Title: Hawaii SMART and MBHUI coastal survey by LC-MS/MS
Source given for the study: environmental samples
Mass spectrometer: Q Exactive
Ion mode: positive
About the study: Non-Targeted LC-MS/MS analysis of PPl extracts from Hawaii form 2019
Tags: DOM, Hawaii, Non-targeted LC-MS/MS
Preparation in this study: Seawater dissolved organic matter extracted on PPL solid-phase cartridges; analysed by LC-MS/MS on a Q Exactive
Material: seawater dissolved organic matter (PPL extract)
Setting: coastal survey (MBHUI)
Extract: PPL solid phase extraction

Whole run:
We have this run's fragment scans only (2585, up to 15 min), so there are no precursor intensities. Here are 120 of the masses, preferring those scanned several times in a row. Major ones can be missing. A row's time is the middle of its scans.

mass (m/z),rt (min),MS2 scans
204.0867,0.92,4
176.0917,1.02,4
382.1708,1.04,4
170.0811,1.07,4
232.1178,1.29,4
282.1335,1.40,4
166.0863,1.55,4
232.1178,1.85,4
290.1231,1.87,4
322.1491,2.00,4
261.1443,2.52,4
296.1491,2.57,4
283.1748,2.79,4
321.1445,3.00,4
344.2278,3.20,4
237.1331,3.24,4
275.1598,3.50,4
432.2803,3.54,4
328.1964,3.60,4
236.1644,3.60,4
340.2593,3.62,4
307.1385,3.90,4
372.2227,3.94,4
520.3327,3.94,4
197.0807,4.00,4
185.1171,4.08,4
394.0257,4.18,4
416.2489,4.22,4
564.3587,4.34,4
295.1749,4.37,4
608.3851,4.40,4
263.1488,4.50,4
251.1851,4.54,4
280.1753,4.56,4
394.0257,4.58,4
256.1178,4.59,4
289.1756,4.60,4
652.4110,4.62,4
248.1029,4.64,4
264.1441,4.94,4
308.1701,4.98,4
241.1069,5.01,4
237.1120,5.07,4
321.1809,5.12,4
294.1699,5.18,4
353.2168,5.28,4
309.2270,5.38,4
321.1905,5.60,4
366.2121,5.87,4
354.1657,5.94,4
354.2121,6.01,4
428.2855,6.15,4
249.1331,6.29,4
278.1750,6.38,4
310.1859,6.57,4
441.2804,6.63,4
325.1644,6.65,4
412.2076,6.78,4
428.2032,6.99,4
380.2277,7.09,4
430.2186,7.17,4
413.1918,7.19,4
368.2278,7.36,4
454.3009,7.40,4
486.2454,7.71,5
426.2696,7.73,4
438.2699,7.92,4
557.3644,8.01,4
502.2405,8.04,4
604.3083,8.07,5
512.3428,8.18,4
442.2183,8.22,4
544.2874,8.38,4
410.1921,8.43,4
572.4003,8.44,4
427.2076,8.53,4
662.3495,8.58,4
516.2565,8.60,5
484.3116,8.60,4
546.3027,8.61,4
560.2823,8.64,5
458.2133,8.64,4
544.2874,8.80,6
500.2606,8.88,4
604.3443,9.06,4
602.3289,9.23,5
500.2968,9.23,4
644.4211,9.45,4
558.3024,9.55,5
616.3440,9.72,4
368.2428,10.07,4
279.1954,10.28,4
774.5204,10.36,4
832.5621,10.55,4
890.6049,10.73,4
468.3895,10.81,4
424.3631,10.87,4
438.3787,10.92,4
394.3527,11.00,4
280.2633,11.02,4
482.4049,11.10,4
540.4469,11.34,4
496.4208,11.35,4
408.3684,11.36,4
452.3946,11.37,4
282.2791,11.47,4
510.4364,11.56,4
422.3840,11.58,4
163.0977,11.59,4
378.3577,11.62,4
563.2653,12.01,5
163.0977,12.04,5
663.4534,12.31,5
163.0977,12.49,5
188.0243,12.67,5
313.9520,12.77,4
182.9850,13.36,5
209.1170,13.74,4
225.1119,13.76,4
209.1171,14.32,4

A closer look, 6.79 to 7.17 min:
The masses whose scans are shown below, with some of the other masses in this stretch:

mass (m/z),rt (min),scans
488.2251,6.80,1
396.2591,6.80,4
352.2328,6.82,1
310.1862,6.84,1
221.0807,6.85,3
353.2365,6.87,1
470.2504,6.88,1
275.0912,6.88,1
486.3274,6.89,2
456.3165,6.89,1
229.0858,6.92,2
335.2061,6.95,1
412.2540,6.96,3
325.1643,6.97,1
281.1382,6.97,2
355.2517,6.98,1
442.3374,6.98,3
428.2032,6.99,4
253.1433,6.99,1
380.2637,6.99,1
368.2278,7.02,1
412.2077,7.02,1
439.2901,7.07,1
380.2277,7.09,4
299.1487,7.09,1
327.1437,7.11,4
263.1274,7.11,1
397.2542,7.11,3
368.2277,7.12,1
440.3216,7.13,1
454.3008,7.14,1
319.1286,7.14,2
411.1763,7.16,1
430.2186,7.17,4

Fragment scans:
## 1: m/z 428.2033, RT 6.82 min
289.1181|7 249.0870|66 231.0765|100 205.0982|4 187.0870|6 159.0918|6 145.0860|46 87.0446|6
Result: Fragments with one fitting formula: 159.0918 C10H11N2+, 145.0860 C7H13O3+, 87.0446 C4H7O2+. No formula scored well. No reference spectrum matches.

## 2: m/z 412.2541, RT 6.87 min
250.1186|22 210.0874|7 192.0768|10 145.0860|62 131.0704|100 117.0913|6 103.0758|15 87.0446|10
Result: Likely formula C18H34O9 ([M+NH4]+, ion C18H38NO9+). This ion alone may not settle the call. (p = 0.86).
Peaks: 145.0860 C7H13O3+; 131.0704 C6H11O3+; 117.0913 C6H13O2+; 103.0758 C5H11O2+; 87.0446 C4H7O2+

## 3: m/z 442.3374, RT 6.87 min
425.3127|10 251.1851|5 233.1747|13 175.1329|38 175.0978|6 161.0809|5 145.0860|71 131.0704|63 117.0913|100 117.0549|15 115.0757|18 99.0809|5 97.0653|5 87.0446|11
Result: Tentatively PPG (7), CC(O)COC(C)COC(C)COC(C)COC(C)COC(C)COC(C)CO or a related isomer (C21H44O8, [M+NH4]+). (p = 0.66). Class: Organooxygen compounds.
Candidates for C21H44O8 [M+NH4]+, with the chance of each: PPG (7), CC(O)COC(C)COC(C)COC(C)COC(C)COC(C)COC(C)CO 0.40; OCCCOCCCOCCCOCCCOCCCOCCCOCCCO 0.16; not listed 0.44
Peaks: 425.3127 C21H45O8+ (loss of NH3); 233.1747 C12H25O4+; 175.1329 C9H19O3+; 175.0978 C8H15O4+; 161.0809 C7H13O4+; 145.0860 C7H13O3+; 131.0704 C6H11O3+; 117.0913 C6H13O2+; 117.0549 C5H9O3+; 115.0757 C6H11O2+; 99.0809 C6H11O+; 97.0653 C6H9O+; 87.0446 C4H7O2+

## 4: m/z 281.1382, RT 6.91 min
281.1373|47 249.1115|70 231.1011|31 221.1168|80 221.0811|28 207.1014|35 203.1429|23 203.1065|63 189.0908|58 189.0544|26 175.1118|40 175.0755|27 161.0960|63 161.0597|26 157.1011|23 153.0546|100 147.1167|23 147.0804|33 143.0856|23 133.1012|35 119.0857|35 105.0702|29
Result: Composition C15H21O5+; not identified further. (p = 1.00).
Peaks: 281.1373 C15H21O5+ precursor; 221.0811 C12H13O4+ (loss of C3H8O); 207.1014 C12H15O3+ (loss of C3H6O2); 203.1429 C14H19O+ (loss of CH2O4); 203.1065 C13H15O2+ (loss of C2H6O3); 189.0908 C12H13O2+ (loss of C3H8O3); 175.1118 C12H15O+; 175.0755 C11H11O2+; 161.0960 C11H13O+; 161.0597 C10H9O2+; 157.1011 C12H13+; 153.0546 C8H9O3+; 147.1167 C11H15+; 147.0804 C10H11O+; 143.0856 C11H11+; 133.1012 C10H13+; 119.0857 C9H11+; 105.0702 C8H9+

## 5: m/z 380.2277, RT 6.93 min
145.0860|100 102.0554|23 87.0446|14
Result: The ion is best explained as C17H34NO8+.
Peaks: 145.0860 C7H13O3+; 87.0446 C4H7O2+

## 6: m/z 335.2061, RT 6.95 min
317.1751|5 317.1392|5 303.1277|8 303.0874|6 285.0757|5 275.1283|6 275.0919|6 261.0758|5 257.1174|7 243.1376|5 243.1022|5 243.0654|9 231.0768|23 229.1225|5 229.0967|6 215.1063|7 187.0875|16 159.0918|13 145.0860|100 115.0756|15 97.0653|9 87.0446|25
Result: Ion formula probably C16H31O7+. (p = 0.57).
Peaks: 145.0860 C7H13O3+; 115.0756 C6H11O2+; 97.0653 C6H9O+; 87.0446 C4H7O2+

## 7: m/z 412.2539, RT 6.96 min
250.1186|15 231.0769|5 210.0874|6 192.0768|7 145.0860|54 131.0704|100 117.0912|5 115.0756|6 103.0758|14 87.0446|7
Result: Likely formula C18H34O9 ([M+NH4]+, ion C18H38NO9+). A better scan would help confirm this. (p = 0.81).
Peaks: 145.0860 C7H13O3+; 131.0704 C6H11O3+; 117.0912 C6H13O2+; 115.0756 C6H11O2+; 103.0758 C5H11O2+; 87.0446 C4H7O2+

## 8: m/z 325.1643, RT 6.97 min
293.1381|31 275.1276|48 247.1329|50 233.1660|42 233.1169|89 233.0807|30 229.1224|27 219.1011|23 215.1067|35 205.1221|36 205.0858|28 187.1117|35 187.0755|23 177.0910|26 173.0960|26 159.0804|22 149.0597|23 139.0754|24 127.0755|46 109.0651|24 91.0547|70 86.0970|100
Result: Neutral losses: CH4O to 293.1381. Fragments with one fitting formula: 127.0755 C7H11O2+, 109.0651 C7H9O+, 91.0547 C7H7+, 86.0970 C5H12N+. No formula scored well. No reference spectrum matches.

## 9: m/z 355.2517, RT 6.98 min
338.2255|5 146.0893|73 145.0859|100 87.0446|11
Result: Likely formula C16H32O7 ([M+NH4]+, ion C16H36NO7+). The selected precursor is its M+1 isotope peak. (p = 0.72)

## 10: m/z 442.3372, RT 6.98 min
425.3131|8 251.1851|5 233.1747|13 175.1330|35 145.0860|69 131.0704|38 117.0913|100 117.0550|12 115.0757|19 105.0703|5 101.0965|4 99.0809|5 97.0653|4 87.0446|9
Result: Tentatively PPG (7), CC(O)COC(C)COC(C)COC(C)COC(C)COC(C)COC(C)CO or a related isomer (C21H44O8, [M+NH4]+). (p = 0.66).
Candidates for C21H44O8 [M+NH4]+, with the chance of each: PPG (7), CC(O)COC(C)COC(C)COC(C)COC(C)COC(C)COC(C)CO 0.40; OCCCOCCCOCCCOCCCOCCCOCCCOCCCO 0.16; not listed 0.44
Peaks: 425.3131 C21H45O8+ (loss of NH3); 233.1747 C12H25O4+; 175.1330 C9H19O3+; 145.0860 C7H13O3+; 131.0704 C6H11O3+; 117.0913 C6H13O2+; 117.0550 C5H9O3+; 115.0757 C6H11O2+; 105.0703 C8H9+; 101.0965 C6H13O+; 99.0809 C6H11O+; 97.0653 C6H9O+; 87.0446 C4H7O2+

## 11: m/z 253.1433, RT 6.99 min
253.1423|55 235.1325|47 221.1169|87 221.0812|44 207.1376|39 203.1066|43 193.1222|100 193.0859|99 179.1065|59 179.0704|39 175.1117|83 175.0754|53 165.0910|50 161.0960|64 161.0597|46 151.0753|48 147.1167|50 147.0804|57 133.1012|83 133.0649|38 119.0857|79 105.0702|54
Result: Neutral losses: H2O to 235.1325, CH4O to 221.1169, CH2O2 to 207.1376, C2H4O2 to 193.1222. Fragments with one fitting formula: 133.1012 C10H13+, 133.0649 C9H9O+, 119.0857 C9H11+, 105.0702 C8H9+. No formula scored well. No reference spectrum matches.

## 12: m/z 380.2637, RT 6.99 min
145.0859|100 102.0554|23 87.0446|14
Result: Ranked ion formulas (unconfirmed): C18H38NO7+ 0.84. Under C18H38NO7+: assigned product ions: 145.0859 C7H13O3+, 87.0446 C4H7O2+. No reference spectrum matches.

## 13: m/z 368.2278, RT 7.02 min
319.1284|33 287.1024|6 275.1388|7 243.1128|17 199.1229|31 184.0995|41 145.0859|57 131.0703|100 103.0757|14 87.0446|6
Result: Likely formula C16H30O8 ([M+NH4]+, ion C16H34NO8+). (p = 0.89).
Peaks: 145.0859 C7H13O3+; 131.0703 C6H11O3+; 103.0757 C5H11O2+; 87.0446 C4H7O2+

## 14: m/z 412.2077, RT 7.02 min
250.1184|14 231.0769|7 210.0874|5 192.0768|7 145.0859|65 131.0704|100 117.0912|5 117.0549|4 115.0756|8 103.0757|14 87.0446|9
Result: Fragments with one fitting formula: 145.0859 C7H13O3+, 131.0704 C6H11O3+, 115.0756 C6H11O2+, 103.0757 C5H11O2+, 87.0446 C4H7O2+. Ranked ion formulas (unconfirmed): C19H30N3O7+ 0.49. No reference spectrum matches.

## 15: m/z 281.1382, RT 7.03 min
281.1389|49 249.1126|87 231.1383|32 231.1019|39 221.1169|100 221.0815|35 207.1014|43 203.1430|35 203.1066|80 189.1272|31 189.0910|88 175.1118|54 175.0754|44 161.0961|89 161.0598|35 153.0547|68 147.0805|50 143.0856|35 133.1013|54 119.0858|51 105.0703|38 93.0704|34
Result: Composition C15H21O5+; not identified further. (p = 1.00).
Peaks: 281.1389 C15H21O5+ precursor; 249.1126 C14H17O4+ (loss of CH4O); 231.1019 C14H15O3+; 221.0815 C12H13O4+ (loss of C3H8O); 207.1014 C12H15O3+ (loss of C3H6O2); 203.1430 C14H19O+ (loss of CH2O4); 203.1066 C13H15O2+ (loss of C2H6O3); 189.1272 C13H17O+ (loss of C2H4O4); 189.0910 C12H13O2+ (loss of C3H8O3); 175.1118 C12H15O+; 175.0754 C11H11O2+; 161.0961 C11H13O+; 161.0598 C10H9O2+; 153.0547 C8H9O3+; 147.0805 C10H11O+; 143.0856 C11H11+; 133.1013 C10H13+; 119.0858 C9H11+; 105.0703 C8H9+; 93.0704 C7H9+

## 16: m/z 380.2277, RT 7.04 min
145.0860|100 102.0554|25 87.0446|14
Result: Ranked ion formulas (unconfirmed): C17H34NO8+ 0.89. Under C17H34NO8+: fragment formulas: 145.0860 C7H13O3+, 87.0446 C4H7O2+. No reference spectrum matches.

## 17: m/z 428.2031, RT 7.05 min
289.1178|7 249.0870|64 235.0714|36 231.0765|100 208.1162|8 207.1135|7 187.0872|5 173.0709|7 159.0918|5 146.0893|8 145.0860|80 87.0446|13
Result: Fragments with one fitting formula: 159.0918 C10H11N2+, 145.0860 C7H13O3+, 87.0446 C4H7O2+. No formula scored well. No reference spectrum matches.

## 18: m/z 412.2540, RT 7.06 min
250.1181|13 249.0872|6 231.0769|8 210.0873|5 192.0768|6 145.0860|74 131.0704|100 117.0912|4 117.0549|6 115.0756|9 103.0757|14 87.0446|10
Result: Likely formula C18H34O9 ([M+NH4]+, ion C18H38NO9+). A better scan would help confirm this. (p = 0.81).
Peaks: 145.0860 C7H13O3+; 131.0704 C6H11O3+; 117.0912 C6H13O2+; 117.0549 C5H9O3+; 115.0756 C6H11O2+; 103.0757 C5H11O2+; 87.0446 C4H7O2+

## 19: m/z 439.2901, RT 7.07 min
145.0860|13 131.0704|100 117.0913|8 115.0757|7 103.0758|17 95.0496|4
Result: Likely formula C21H42O9 ([M+H]+, ion C21H43O9+). (p = 0.82).
Candidates for C21H42O9 [M+H]+, with the chance of each: CC(O)COC(C)COC(C)COC(C)COC(C)COC(C)COC(C)C(=O)O (in silico) 0.15; CC(O)COC(C)COC(C)COC(C)COC(C)COC(C)COCCC(=O)O 0.09; not listed 0.76
Peaks: 145.0860 C7H13O3+; 131.0704 C6H11O3+; 117.0913 C6H13O2+; 115.0757 C6H11O2+; 103.0758 C5H11O2+; 95.0496 C6H7O+

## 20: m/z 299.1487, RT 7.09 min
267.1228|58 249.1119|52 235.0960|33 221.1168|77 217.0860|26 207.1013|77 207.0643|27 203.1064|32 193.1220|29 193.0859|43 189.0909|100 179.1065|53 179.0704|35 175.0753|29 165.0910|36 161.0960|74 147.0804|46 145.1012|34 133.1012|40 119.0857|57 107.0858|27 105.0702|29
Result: Likely formula C15H22O6 ([M+H]+, ion C15H23O6+). (p = 0.90).
Peaks: 267.1228 C14H19O5+ (loss of CH4O); 249.1119 C14H17O4+; 217.0860 C13H13O3+; 207.1013 C12H15O3+ (loss of C3H8O3); 203.1064 C13H15O2+; 193.1220 C12H17O2+; 193.0859 C11H13O3+; 189.0909 C12H13O2+; 179.1065 C11H15O2+; 179.0704 C10H11O3+; 165.0910 C10H13O2+; 161.0960 C11H13O+; 147.0804 C10H11O+; 145.1012 C11H13+; 133.1012 C10H13+; 119.0857 C9H11+; 107.0858 C8H11+; 105.0702 C8H9+

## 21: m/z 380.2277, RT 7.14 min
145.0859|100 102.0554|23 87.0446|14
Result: The ion is best explained as C17H34NO8+.
Peaks: 145.0859 C7H13O3+; 87.0446 C4H7O2+

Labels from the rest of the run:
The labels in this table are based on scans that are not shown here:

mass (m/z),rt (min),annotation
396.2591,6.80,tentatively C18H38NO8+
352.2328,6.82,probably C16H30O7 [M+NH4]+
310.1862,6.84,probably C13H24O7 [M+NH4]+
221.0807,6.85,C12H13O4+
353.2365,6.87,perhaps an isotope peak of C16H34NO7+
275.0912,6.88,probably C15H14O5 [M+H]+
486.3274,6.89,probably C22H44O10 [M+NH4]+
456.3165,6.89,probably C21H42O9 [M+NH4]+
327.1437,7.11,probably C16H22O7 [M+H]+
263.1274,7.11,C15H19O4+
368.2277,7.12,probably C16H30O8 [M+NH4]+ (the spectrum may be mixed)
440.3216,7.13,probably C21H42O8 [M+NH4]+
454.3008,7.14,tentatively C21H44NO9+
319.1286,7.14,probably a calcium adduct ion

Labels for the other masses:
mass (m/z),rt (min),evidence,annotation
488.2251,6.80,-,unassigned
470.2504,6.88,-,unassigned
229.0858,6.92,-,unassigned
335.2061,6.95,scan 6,tentatively C16H31O7+
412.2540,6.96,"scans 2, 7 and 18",probably C18H34O9 [M+NH4]+
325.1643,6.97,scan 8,unassigned
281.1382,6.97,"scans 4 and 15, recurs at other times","C15H21O5+ (perhaps background, or a peak's tail)"
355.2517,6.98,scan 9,perhaps an isotope peak of C16H36NO7+
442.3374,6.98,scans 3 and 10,"tentatively PPG (7) or an isomer, C21H44O8 [M+NH4]+, usually a lab contaminant"
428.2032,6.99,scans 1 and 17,unassigned
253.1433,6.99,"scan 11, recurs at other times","unassigned (perhaps background, or a peak's tail)"
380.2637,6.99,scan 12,unassigned
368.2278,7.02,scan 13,probably C16H30O8 [M+NH4]+
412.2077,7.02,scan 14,unassigned
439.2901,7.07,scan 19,probably C21H42O9 [M+H]+
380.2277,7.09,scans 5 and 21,C17H34NO8+
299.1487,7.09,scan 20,probably C15H22O6 [M+H]+
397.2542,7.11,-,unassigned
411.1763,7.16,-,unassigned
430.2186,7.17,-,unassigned